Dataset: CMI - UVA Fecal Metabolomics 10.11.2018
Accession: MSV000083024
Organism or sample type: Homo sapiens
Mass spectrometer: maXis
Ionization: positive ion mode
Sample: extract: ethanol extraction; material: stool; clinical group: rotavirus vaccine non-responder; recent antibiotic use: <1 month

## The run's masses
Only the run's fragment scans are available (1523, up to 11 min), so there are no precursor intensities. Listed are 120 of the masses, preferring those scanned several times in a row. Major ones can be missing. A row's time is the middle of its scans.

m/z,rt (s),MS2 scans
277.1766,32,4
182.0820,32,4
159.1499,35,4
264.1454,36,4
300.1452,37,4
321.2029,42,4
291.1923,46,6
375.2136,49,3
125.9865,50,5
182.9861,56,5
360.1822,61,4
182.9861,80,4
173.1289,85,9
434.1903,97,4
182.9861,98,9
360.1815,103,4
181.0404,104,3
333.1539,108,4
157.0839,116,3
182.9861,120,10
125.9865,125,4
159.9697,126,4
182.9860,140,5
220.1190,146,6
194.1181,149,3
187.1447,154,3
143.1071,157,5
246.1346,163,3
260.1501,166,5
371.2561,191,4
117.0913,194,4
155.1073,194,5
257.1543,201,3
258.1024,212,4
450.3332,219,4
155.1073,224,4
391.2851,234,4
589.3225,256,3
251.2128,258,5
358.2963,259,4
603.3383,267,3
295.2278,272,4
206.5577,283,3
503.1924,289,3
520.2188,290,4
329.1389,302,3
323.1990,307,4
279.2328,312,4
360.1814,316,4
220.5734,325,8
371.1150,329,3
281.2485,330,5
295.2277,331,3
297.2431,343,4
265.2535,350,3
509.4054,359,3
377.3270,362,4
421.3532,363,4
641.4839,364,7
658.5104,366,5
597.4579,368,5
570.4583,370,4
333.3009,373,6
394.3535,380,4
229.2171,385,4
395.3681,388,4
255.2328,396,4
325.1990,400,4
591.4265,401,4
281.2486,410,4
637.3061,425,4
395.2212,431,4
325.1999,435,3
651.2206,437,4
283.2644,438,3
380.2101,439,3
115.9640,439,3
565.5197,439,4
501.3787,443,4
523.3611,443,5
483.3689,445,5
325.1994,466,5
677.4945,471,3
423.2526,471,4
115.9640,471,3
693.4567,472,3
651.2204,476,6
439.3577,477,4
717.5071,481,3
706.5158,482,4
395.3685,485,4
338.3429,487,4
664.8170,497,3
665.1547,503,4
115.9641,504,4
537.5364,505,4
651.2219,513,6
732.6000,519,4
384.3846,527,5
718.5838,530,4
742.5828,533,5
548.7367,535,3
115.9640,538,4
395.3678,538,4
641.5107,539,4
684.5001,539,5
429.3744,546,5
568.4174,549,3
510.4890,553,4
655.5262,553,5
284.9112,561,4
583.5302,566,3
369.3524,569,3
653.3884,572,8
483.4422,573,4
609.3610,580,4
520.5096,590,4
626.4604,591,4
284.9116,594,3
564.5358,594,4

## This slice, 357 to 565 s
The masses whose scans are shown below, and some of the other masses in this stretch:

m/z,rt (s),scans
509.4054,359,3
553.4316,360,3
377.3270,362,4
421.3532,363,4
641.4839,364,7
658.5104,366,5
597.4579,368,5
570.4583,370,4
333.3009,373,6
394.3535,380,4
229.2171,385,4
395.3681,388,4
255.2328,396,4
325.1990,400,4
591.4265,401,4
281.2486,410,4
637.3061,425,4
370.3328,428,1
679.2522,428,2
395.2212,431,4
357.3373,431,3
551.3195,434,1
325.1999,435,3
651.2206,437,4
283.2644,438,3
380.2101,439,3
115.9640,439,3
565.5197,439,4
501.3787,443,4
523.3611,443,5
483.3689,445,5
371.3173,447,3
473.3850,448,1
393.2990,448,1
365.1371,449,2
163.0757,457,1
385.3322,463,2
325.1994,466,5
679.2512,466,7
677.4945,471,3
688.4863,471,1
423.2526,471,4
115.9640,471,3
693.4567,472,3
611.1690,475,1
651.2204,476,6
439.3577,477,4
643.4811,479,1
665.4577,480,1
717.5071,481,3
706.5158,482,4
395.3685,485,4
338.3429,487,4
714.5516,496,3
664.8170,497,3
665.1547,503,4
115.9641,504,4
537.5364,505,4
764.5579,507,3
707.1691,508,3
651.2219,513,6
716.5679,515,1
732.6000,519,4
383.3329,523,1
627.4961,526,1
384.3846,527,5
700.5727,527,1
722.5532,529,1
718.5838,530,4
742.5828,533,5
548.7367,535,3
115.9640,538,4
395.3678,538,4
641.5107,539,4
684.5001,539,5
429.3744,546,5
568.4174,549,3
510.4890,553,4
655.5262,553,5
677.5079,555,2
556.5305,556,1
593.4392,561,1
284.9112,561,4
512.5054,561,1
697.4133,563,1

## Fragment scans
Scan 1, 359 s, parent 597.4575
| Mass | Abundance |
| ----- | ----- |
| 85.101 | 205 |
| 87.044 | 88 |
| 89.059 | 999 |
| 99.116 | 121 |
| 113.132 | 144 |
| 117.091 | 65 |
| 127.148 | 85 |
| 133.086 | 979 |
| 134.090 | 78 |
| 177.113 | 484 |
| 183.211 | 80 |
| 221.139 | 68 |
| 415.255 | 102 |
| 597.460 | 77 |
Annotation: C31H65O10+; most likely C31H64O10 as [M+H]+. No structure assigned. (p = 0.84). Likely class: Organooxygen compounds.
Candidates for C31H64O10 [M+H]+, with the chance of each: CCCCCCCCCCCCCOCCOCCOCCOCCOCCOCCOCCOCCOCCO, p=0.35; CCCCCCCCCCC(C)COCCOCCOCCOCCOCCOCCOCCOCCOCCO, p=0.04; CC(C)CCCCCCCCCCOCCOCCOCCOCCOCCOCCOCCOCCOCCO, p=0.04; CCCCCCCC(CCCCC)OCCOCCOCCOCCOCCOCCOCCOCCOCCO, p=0.03; other, p=0.54
Annotated peaks: 597.460 = precursor; 415.255 = C18H39O10+; 221.139 = C10H21O5+; 183.211 = C13H27+; 133.086 = C6H13O3+; 127.148 = C9H19+; 117.091 = C6H13O2+; 113.132 = C8H17+; 99.116 = C7H15+; 89.059 = C4H9O2+; 87.044 = C4H7O2+; 85.101 = C6H13+

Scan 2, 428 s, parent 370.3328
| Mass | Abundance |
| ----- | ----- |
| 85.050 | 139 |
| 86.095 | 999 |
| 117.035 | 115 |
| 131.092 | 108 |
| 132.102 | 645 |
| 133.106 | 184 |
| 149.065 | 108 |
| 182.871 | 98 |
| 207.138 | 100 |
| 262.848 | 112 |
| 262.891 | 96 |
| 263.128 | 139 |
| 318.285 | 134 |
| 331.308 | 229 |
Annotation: Ion formula C22H44NO3+; adduct and structure open.

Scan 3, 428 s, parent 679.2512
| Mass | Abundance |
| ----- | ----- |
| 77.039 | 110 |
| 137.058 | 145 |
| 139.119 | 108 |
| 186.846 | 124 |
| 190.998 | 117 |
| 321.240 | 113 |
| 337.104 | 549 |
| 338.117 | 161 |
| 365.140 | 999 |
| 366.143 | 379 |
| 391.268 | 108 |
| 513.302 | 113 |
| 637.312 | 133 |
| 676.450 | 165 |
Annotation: By mass alone: 77.039 C6H5+.

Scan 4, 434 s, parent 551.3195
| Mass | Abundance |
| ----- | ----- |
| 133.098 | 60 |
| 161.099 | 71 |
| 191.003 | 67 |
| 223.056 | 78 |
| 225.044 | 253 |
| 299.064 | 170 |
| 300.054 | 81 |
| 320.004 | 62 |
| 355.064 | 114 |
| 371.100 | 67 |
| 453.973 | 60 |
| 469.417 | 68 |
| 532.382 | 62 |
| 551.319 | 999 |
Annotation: By mass alone: 133.098 C5H13N2O2+.

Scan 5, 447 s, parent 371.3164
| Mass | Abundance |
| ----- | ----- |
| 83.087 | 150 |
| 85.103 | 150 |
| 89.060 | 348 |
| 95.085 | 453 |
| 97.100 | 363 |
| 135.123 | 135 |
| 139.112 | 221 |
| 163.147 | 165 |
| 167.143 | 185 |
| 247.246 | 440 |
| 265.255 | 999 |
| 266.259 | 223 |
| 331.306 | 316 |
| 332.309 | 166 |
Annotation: Best ion formula, uncertain: C22H43O4+.

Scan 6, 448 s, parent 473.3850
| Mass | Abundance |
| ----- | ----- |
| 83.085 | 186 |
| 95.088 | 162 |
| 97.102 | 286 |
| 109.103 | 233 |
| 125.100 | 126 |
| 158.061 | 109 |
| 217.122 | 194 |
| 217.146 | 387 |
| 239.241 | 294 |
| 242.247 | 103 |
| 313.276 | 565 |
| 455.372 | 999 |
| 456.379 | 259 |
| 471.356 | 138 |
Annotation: Best ion formula, uncertain: C27H53O6+.
Annotated peaks: 455.372 = C27H51O5+; 313.276 = C19H37O3+; 217.122 = C14H17O2+; 97.102 = C7H13+; 83.085 = C6H11+

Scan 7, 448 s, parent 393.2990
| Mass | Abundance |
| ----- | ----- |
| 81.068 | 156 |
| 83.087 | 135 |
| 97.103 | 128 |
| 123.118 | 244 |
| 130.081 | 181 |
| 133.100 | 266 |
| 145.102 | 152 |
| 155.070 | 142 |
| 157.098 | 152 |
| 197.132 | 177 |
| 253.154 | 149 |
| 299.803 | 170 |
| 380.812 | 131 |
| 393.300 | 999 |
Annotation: Ion formula C22H42NaO4+; adduct and structure open. Another ion of the same compound would help confirm this.

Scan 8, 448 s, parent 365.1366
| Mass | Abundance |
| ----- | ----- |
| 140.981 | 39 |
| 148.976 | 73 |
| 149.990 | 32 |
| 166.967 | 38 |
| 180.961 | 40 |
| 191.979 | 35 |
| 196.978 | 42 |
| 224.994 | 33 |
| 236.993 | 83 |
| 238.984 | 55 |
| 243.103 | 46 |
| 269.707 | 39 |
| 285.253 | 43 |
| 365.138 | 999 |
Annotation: Best ion formula, uncertain: C20H22NaO5+. This scan alone may not settle the call.

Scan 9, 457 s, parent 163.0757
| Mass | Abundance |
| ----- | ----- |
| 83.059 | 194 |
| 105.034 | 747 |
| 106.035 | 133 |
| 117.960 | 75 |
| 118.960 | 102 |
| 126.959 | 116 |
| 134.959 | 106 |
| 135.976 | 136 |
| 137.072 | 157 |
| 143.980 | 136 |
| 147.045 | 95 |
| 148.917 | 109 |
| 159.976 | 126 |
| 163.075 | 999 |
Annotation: C10H11O2+; most likely C10H10O2 as [M+H]+. No structure assigned.

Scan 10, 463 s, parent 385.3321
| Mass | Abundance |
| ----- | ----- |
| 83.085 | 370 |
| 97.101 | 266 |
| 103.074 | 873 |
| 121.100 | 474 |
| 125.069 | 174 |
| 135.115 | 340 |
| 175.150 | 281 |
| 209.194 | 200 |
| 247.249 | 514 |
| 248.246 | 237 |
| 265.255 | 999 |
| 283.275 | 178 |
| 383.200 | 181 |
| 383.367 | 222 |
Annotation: Best ion formula, uncertain: C23H45O4+. Some main peaks are unassigned, so the spectrum may be mixed.

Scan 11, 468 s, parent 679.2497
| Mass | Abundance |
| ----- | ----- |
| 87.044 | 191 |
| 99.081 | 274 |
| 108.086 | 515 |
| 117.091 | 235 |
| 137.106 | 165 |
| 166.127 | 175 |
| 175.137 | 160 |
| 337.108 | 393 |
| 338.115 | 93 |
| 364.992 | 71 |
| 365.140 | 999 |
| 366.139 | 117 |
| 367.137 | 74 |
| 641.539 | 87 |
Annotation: Best ion formula, uncertain: C36H35N6O8+. This scan alone may not settle the call. (p = 0.65).
Annotated peaks: 367.137 = C14H19N6O6+; 338.115 = C18H16N3O4+; 117.091 = C6H13O2+; 99.081 = C6H11O+; 87.044 = C4H7O2+

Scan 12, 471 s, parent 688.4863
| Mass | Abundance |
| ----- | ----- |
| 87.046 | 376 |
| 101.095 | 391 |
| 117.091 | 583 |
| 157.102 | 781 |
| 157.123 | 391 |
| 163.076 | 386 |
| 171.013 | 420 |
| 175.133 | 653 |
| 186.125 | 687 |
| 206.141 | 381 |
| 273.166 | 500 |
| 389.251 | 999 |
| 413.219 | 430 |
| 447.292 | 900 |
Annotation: By mass alone: 157.123 C9H17O2+, 157.102 C12H13+, 117.091 C6H13O2+.

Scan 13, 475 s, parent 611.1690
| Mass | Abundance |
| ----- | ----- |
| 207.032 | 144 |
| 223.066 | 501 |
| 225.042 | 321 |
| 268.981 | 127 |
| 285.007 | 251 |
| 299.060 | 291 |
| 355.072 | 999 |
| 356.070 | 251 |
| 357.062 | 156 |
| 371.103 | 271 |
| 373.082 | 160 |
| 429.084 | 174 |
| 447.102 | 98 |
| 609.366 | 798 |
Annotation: Reads as siloxane background ion. (p = 0.95)

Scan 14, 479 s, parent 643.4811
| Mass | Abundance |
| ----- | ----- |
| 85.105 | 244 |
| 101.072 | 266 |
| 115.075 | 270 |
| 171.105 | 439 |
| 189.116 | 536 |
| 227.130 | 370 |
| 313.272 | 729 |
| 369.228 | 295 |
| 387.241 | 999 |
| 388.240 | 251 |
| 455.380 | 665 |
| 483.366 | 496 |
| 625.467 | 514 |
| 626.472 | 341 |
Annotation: Ion formula C36H67O9+; adduct and structure open. This scan alone may not settle the call.

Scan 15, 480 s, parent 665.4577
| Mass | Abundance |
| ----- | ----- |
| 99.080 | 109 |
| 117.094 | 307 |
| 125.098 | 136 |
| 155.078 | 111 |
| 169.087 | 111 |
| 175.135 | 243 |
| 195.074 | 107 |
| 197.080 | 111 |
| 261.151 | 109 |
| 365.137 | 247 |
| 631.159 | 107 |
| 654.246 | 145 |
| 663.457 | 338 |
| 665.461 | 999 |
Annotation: By mass alone: 169.087 C9H13O3+.

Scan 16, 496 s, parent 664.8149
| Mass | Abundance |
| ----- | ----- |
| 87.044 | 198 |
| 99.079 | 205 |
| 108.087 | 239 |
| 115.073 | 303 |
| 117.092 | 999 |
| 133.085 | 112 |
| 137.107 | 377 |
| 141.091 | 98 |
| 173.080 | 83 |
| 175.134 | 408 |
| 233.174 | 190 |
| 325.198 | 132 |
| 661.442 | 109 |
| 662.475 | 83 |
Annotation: By mass alone: 137.107 C8H13N2+, 87.044 C4H7O2+.

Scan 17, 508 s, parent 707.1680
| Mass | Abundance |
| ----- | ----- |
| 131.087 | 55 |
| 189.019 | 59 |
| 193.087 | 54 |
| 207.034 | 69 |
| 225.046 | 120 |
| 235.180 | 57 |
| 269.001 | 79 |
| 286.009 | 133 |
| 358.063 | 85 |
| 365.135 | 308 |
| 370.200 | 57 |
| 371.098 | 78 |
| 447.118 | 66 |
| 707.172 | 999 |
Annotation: Unassigned.

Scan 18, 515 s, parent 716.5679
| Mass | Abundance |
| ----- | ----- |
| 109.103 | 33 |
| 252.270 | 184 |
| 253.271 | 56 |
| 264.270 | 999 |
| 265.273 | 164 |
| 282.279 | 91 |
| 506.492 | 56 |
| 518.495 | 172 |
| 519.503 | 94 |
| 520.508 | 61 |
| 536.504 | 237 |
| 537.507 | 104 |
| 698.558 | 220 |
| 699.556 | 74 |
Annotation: Probably HexCer 34:1;O3, C40H77NO9, as [M+H]+. (p = 0.71).
Annotated peaks: 698.558 = C40H76NO8+; 536.504 = C34H66NO3+; 520.508 = C34H66NO2+; 518.495 = C34H64NO2+; 506.492 = C33H64NO2+; 282.279 = C18H36NO+; 264.270 = C18H34N+; 252.270 = C17H34N+

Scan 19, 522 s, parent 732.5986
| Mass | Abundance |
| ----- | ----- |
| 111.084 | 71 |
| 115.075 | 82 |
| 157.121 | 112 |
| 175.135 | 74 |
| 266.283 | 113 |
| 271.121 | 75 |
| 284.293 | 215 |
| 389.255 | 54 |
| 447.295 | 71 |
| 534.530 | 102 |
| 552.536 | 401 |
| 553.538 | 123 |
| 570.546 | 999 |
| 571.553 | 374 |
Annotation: Probably HexCer 35:0;O3, C41H81NO9, as [M+H]+. (p = 0.75).
Annotated peaks: 570.546 = C35H72NO4+; 552.536 = C35H70NO3+; 447.295 = C23H43O8+; 389.255 = C20H37O7+; 115.075 = C6H11O2+

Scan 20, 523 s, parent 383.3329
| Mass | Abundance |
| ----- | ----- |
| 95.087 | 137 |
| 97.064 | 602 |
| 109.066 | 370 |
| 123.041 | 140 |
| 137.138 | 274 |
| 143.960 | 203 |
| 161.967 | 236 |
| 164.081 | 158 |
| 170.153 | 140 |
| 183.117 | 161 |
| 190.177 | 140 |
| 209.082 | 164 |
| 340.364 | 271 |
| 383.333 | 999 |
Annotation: Best ion formula, uncertain: C27H43O+. This scan alone may not settle the call. Some main peaks are unassigned, so the spectrum may be mixed.

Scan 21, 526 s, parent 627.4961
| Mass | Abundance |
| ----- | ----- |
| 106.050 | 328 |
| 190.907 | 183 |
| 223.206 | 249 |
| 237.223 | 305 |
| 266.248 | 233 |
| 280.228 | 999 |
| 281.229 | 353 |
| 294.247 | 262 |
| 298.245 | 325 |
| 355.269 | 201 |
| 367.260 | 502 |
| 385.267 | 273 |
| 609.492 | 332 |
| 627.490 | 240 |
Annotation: Best ion formula, uncertain: C35H67N2O7+.

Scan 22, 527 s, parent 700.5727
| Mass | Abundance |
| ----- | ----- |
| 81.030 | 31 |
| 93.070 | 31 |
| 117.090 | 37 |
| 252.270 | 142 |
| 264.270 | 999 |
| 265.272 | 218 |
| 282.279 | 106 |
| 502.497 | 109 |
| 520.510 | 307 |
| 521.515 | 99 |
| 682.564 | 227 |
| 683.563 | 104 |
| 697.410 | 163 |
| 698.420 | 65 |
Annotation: Fragments are those of a hexosylceramide. Mass fits HexCer 18:1;O2/16:0, C40H77NO8, as [M+H]+. Double-bond positions are not determined.
Annotated peaks: 682.564 = C40H76NO7+; 520.510 = C34H66NO2+; 502.497 = C34H64NO+; 282.279 = C18H36NO+; 264.270 = C18H34N+

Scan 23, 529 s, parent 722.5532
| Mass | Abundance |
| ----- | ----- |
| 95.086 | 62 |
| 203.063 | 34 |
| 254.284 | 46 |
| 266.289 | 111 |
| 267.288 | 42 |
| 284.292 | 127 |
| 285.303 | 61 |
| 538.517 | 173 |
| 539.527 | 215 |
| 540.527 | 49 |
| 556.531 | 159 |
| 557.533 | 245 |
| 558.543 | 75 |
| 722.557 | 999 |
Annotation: Elutes with scan 22, and the two masses fit one molecule, C40H77NO8, as [M+H]+ there and [M+Na]+ here. So this ion is probably C40H77NNaO8+.

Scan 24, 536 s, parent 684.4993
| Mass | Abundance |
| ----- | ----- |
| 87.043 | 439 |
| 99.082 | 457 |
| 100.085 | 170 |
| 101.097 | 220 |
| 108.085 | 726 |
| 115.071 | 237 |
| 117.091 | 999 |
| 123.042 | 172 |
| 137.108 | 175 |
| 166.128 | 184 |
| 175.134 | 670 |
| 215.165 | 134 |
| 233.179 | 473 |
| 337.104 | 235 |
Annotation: By mass alone: 137.108 C8H13N2+, 117.091 C6H13O2+, 101.097 C6H13O+.

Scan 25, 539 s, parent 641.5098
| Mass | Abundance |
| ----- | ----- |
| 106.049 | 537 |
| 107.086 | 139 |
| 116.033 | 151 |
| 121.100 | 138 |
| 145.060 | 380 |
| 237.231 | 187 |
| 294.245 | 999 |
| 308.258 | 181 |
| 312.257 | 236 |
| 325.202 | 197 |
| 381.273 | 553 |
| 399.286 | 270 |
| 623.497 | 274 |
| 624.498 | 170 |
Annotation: Ion formula C36H69N2O7+; adduct and structure open. This scan alone may not settle the call.

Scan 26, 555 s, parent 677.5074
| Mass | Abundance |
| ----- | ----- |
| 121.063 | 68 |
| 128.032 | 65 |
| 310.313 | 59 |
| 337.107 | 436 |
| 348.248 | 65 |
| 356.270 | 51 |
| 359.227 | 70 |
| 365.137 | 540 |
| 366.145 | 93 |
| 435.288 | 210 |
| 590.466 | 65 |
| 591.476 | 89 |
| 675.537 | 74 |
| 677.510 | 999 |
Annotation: Best ion formula, uncertain: C37H70N2NaO7+. Another ion of the same compound would help confirm this.

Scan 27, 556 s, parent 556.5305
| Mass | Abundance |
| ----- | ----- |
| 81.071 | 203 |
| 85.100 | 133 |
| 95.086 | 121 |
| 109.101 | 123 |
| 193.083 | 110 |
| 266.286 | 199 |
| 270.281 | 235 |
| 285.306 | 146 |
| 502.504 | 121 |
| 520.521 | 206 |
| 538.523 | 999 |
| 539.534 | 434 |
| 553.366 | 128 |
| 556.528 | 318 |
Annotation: Best ion formula, uncertain: C34H70NO4+.

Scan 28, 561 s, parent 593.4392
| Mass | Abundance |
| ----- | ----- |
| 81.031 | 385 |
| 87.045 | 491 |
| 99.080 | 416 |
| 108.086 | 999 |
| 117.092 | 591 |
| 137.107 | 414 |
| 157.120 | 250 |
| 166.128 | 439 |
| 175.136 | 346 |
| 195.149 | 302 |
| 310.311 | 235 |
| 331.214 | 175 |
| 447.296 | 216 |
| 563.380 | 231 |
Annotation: By mass alone: 137.107 C8H13N2+, 117.092 C6H13O2+, 87.045 C4H7O2+.

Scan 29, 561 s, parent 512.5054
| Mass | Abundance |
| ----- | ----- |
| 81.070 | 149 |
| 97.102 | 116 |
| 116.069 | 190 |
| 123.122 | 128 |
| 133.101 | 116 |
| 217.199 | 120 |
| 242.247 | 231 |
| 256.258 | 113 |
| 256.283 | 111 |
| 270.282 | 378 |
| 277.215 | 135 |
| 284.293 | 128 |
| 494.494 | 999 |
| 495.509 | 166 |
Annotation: C32H66NO3+; most likely C32H65NO3 as [M+H]+. No structure assigned.

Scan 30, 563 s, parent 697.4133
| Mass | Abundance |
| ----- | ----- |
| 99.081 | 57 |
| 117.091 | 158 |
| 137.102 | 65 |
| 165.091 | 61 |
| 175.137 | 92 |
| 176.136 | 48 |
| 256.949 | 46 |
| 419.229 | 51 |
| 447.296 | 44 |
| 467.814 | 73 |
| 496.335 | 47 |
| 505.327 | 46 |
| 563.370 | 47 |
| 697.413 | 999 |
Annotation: By mass alone: 99.081 C6H11O+.

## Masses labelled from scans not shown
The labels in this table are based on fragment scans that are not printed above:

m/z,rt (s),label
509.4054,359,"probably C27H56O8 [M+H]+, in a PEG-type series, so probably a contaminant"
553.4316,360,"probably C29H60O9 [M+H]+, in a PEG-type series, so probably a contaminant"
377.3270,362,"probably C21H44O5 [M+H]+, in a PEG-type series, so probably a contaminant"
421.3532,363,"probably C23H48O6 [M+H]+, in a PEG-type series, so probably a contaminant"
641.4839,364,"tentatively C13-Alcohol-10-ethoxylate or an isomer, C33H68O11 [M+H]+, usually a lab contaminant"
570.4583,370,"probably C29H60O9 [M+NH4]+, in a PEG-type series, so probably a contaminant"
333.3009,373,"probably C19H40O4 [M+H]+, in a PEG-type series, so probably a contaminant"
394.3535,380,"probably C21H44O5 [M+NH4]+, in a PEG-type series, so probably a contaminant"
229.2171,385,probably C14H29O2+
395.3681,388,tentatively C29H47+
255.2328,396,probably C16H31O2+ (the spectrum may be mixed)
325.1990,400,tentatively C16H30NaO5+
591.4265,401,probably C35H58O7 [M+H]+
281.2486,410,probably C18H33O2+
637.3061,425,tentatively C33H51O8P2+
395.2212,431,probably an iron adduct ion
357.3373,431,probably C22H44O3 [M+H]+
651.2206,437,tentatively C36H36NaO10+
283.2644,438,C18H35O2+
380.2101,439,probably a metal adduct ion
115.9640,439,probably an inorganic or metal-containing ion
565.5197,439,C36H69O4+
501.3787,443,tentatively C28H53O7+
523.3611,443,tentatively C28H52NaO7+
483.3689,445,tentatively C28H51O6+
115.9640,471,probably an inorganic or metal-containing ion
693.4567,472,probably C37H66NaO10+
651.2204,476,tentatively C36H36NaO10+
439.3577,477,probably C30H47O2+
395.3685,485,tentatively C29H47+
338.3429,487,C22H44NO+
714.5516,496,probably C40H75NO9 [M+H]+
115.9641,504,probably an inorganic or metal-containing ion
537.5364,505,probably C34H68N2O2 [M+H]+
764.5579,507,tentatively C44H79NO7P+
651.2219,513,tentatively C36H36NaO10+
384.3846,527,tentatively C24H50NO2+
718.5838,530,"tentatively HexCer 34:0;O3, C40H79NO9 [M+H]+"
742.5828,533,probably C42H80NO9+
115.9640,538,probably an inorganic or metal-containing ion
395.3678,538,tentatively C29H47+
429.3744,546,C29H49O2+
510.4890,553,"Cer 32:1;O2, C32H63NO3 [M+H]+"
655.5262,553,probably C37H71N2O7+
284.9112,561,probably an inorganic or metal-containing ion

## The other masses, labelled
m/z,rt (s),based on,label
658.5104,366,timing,"probably [M+NH4]+ of the molecule that gives 641.4839 (tentatively C13-Alcohol-10-ethoxylate or an isomer), usually a lab contaminant"
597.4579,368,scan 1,"probably C31H64O10 [M+H]+, in a PEG-type series, so probably a contaminant"
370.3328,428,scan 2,probably C22H44NO3+
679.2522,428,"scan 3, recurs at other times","unlabelled (perhaps background, or a peak's tail)"
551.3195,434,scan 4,unlabelled
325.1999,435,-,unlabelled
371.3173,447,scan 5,tentatively C22H43O4+
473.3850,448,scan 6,tentatively C27H53O6+
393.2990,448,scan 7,probably C22H42NaO4+
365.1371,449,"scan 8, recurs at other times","tentatively C20H22NaO5+ (perhaps background, or a peak's tail)"
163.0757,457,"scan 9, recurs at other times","probably C10H10O2 [M+H]+ (perhaps background, or a peak's tail)"
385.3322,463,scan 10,tentatively C23H45O4+ (the spectrum may be mixed)
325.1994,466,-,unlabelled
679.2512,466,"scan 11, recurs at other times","tentatively C36H35N6O8+ (perhaps background, or a peak's tail)"
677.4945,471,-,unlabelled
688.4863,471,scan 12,unlabelled
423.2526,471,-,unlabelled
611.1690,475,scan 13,probably a siloxane background ion
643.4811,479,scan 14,probably C36H67O9+
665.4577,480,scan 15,unlabelled
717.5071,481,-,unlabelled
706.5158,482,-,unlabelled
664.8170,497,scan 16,unlabelled
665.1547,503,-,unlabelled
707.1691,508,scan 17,unlabelled
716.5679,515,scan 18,"likely HexCer 34:1;O3, C40H77NO9 [M+H]+"
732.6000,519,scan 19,"likely HexCer 35:0;O3, C41H81NO9 [M+H]+"
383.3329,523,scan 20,tentatively C27H43O+ (the spectrum may be mixed)
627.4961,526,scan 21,tentatively C35H67N2O7+
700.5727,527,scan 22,"HexCer 18:1;O2/16:0, C40H77NO8 [M+H]+"
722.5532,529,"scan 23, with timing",probably [M+Na]+ of the molecule that gives 700.5727 (HexCer 18:1;O2/16:0)
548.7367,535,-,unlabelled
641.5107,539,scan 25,probably C36H69N2O7+
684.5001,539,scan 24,unlabelled
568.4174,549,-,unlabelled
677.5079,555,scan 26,tentatively C37H70N2NaO7+
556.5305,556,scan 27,tentatively C34H70NO4+
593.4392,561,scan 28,unlabelled
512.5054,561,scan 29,probably C32H65NO3 [M+H]+
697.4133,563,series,"likely an ethoxylated polymer, one of a series with steps of C2H4O"

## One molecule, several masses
- At 364 s, 2 masses probably come from one molecule, tentatively C13-Alcohol-10-ethoxylate or an isomer (C33H68O11), usually a lab contaminant: 641.4839 [M+H]+ and 658.5104 [M+NH4]+.
- At 527 s, 2 masses probably come from one molecule, HexCer 18:1;O2/16:0 (C40H77NO8): 700.5727 [M+H]+ and 722.5532 [M+Na]+.